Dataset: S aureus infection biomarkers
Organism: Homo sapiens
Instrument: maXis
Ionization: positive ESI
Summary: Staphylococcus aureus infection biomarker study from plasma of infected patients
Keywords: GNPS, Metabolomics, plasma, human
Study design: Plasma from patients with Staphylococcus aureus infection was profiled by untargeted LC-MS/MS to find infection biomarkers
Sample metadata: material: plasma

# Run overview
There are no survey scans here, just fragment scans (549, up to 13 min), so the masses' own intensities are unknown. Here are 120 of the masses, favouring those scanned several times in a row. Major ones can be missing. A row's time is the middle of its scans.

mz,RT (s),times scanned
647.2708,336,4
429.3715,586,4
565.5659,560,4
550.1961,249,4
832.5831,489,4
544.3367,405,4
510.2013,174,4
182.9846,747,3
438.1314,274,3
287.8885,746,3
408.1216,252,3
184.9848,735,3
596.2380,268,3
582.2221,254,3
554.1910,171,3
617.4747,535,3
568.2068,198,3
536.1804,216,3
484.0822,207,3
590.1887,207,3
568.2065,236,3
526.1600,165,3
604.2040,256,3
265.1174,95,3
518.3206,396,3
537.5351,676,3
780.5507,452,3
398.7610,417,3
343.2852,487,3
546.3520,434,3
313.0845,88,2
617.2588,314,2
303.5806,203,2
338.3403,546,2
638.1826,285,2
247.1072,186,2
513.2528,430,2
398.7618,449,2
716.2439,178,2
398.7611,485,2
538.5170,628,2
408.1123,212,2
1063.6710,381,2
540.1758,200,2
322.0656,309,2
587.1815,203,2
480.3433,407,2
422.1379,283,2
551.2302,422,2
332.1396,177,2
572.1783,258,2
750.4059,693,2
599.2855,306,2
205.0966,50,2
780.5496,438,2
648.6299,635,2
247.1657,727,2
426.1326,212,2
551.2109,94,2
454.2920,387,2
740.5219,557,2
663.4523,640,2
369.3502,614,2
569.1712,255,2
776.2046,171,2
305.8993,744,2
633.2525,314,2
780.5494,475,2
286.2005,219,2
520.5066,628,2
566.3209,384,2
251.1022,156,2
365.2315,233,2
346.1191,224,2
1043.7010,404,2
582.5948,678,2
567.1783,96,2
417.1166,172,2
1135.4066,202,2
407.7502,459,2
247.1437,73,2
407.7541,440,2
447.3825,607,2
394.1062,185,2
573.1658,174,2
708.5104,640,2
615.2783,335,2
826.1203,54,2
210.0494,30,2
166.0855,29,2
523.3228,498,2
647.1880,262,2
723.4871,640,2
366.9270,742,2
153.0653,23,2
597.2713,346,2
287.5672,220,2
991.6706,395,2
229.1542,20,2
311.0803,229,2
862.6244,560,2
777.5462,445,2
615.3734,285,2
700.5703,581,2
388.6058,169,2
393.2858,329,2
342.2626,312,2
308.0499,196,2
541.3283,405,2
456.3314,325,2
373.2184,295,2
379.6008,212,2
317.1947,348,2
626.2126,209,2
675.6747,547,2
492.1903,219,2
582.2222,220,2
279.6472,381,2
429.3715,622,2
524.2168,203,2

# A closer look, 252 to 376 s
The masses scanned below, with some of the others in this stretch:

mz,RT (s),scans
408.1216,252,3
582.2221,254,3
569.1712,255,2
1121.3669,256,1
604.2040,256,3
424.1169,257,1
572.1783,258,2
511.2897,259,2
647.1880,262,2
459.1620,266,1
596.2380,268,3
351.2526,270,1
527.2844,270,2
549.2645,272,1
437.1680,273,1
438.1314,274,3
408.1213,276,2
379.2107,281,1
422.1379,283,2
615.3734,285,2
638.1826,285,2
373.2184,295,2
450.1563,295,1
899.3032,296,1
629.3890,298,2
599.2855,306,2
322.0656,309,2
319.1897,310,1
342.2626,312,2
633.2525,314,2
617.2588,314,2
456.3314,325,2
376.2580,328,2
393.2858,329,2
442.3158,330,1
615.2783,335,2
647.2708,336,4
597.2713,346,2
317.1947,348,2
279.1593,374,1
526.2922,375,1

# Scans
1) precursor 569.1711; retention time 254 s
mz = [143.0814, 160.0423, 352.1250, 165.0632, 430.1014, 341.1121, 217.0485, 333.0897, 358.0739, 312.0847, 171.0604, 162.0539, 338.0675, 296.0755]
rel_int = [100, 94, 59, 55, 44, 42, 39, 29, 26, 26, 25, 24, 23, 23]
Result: Fragments with one fitting formula: 143.0814 C6H11N2O2+.

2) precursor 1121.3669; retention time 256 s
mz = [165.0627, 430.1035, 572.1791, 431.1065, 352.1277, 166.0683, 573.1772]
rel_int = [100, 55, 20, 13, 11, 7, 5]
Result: Ion formula probably C48H62N10NaO16S2+. Another ion of the same compound would help confirm this. Estimated probability 0.72.

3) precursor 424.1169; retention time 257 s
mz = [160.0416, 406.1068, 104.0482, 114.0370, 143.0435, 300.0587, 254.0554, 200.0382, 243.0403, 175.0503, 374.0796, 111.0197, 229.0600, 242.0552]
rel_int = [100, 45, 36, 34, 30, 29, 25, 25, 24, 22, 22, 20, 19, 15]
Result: Likely formula C18H21N3O7S ([M+H]+, ion C18H22N3O7S+). Estimated probability 0.87.
Fragment ions: 406.1068 = C18H20N3O6S+ loss of H2O; 374.0796 = C17H16N3O5S+; 254.0554 = C13H8N3O3+; 242.0552 = C12H8N3O3+; 229.0600 = C12H9N2O3+; 175.0503 = C9H7N2O2+; 160.0416 = C6H10NO2S+; 114.0370 = C5H8NS+; 104.0482 = C7H6N+

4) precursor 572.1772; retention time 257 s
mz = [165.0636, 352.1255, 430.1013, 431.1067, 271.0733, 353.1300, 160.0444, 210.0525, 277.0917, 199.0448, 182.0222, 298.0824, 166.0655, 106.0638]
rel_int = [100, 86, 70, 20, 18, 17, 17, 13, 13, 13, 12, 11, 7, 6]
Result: Tentatively CCN1CCN(C(=O)NC(C(=O)NC(C(=O)OC)C2NC(C(=O)O)C(C)(C)S2)c2ccccc2)C(=O)C1=O or a related isomer (C24H31N5O8S, [M+Na]+). Estimated probability 0.56.
Fragment ions: 106.0638 = C7H8N+

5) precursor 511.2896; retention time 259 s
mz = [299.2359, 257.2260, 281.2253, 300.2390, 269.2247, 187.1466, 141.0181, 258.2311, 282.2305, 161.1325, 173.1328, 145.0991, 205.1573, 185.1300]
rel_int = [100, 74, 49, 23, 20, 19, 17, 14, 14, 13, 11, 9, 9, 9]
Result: Likely formula C27H42O9 ([M+H]+, ion C27H43O9+). Estimated probability 0.86.
Fragment ions: 299.2359 = C21H31O+; 281.2253 = C21H29+; 269.2247 = C20H29+; 257.2260 = C19H29+; 205.1573 = C14H21O+; 187.1466 = C14H19+; 161.1325 = C12H17+; 141.0181 = C6H5O4+

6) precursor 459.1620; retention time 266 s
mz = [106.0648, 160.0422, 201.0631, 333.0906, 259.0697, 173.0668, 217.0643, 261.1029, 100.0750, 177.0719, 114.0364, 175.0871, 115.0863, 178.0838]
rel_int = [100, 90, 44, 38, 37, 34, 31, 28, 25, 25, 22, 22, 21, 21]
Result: Fragments with one fitting formula: 115.0863 C5H11N2O+, 106.0648 C7H8N+.

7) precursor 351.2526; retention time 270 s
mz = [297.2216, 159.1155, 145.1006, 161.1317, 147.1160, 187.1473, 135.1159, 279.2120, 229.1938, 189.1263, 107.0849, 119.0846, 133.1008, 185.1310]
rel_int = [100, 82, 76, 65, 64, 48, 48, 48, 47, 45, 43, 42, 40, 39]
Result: Likely formula C21H34O4 ([M+H]+, ion C21H35O4+). Estimated probability 0.92.
Fragment ions: 229.1938 = C17H25+; 189.1263 = C13H17O+; 187.1473 = C14H19+; 185.1310 = C14H17+; 161.1317 = C12H17+; 159.1155 = C12H15+; 147.1160 = C11H15+; 145.1006 = C11H13+; 135.1159 = C10H15+; 133.1008 = C10H13+; 119.0846 = C9H11+; 107.0849 = C8H11+

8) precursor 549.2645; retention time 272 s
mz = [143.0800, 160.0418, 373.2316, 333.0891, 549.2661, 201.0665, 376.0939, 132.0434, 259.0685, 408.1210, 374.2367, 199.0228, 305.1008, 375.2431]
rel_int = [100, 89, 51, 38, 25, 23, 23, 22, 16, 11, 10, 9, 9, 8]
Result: Ion formula probably C27H42NaO10+. A better scan would help confirm this. Much of the strong signal is not assigned to this ion.

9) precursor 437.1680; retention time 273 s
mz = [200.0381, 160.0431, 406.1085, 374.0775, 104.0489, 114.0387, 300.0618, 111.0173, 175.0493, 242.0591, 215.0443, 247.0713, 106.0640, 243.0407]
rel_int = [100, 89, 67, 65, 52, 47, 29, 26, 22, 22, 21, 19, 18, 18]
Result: Fragments with one fitting formula: 106.0640 C7H8N+, 104.0489 C7H6N+.

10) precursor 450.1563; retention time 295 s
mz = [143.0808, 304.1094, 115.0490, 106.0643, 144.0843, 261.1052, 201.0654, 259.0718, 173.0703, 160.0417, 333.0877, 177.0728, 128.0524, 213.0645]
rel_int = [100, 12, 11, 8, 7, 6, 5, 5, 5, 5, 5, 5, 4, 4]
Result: Ion formula probably C21H25N5NaO3S+. Another ion of the same compound would help confirm this. Estimated probability 0.54.
Fragment ions: 304.1094 = C15H18N3O2S+; 261.1052 = C14H17N2OS+; 259.0718 = C16H12NaO2+; 213.0645 = C12H9N2O2+; 177.0728 = C11H13S+; 160.0417 = C6H10NO2S+; 143.0808 = C6H11N2O2+; 128.0524 = C6H10NS+; 115.0490 = C4H7N2O2+; 106.0643 = C7H8N+

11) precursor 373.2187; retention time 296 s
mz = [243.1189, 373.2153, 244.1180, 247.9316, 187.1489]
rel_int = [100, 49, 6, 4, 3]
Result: Unassigned.

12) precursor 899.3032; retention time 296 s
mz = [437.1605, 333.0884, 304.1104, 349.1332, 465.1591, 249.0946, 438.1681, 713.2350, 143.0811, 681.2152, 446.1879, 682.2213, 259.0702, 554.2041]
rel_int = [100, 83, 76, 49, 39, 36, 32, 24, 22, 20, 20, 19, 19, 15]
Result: Fragments with one fitting formula: 143.0811 C6H11N2O2+.

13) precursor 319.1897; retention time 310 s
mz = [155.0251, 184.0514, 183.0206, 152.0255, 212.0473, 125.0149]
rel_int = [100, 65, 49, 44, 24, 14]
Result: Composition C19H27O4+; not identified further. A better scan would help confirm this. Much of the strong signal is not assigned to this ion.

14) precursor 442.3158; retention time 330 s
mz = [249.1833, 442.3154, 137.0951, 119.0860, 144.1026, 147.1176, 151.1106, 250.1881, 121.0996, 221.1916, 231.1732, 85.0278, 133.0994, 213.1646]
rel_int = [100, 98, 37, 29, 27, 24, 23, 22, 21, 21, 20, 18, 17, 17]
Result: Ion formula probably C24H44NO6+. Estimated probability 0.72.
Fragment ions: 442.3154 = precursor; 249.1833 = C16H25O2+; 231.1732 = C16H23O+; 151.1106 = C10H15O+; 137.0951 = C9H13O+; 119.0860 = C9H11+; 85.0278 = C4H5O2+

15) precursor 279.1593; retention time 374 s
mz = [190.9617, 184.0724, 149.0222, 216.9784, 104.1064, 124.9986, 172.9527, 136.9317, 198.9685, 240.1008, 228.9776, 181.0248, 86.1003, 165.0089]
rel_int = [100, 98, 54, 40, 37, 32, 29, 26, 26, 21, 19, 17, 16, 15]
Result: Fragments with one fitting formula: 104.1064 C5H14NO+. Often a marker: 104.1064 (choline); isomers are possible.

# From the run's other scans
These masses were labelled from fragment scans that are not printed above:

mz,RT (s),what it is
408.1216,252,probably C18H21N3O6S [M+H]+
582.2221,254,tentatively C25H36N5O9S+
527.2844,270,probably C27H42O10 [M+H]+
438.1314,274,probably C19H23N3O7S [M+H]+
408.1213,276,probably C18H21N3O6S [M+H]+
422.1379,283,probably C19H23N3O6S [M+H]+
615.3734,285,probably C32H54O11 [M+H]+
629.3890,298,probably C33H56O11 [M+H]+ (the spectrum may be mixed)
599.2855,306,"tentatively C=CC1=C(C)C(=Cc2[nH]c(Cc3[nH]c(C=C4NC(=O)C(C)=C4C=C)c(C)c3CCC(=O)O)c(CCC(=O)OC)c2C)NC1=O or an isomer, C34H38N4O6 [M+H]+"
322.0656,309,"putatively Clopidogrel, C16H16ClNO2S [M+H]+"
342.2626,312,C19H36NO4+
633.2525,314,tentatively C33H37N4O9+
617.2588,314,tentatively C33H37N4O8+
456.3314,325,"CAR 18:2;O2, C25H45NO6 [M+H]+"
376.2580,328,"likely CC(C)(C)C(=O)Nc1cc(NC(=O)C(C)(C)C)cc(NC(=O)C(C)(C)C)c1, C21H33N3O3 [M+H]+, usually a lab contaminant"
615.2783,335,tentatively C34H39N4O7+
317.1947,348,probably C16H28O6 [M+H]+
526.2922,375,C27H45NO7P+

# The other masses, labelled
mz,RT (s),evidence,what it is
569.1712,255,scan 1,unassigned
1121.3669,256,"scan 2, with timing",probably [2M+Na]+ of the molecule that gives 572.1783 (C24H31N5O8S)
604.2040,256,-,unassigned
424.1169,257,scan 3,probably C18H21N3O7S [M+H]+
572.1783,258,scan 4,"tentatively CCN1CCN(C(=O)NC(C(=O)NC(C(=O)OC)C2NC(C(=O)O)C(C)(C)S2)c2ccccc2)C(=O)C1=O or an isomer, C24H31N5O8S [M+Na]+"
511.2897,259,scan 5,probably C27H42O9 [M+H]+
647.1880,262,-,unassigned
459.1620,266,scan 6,unassigned
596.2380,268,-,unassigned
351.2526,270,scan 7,probably C21H34O4 [M+H]+
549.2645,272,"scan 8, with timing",probably [M+Na]+ of the molecule that gives 527.2844 (C27H42O10)
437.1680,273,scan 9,unassigned
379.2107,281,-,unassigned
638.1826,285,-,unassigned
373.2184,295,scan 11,unassigned
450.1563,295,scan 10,tentatively C21H25N5NaO3S+
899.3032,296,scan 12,unassigned
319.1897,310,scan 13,probably C19H27O4+ (the spectrum may be mixed)
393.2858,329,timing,"probably [M+NH4]+ of the molecule that gives 376.2580 (C21H33N3O3), usually a lab contaminant"
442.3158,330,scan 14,tentatively C24H44NO6+
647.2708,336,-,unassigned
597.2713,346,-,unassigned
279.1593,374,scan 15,unassigned

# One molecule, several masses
- At 258 s, 2 masses probably come from one molecule, tentatively CCN1CCN(C(=O)NC(C(=O)NC(C(=O)OC)C2NC(C(=O)O)C(C)(C)S2)c2ccccc2)C(=O)C1=O or an isomer (C24H31N5O8S): 572.1783 [M+Na]+ and 1121.3669 [2M+Na]+.
- At 270 s, 2 masses probably come from one molecule, C27H42O10: 527.2844 [M+H]+ and 549.2645 [M+Na]+.
- At 328 s, 2 masses probably come from one molecule, likely CC(C)(C)C(=O)Nc1cc(NC(=O)C(C)(C)C)cc(NC(=O)C(C)(C)C)c1 (C21H33N3O3), usually a lab contaminant: 376.2580 [M+H]+ and 393.2858 [M+NH4]+.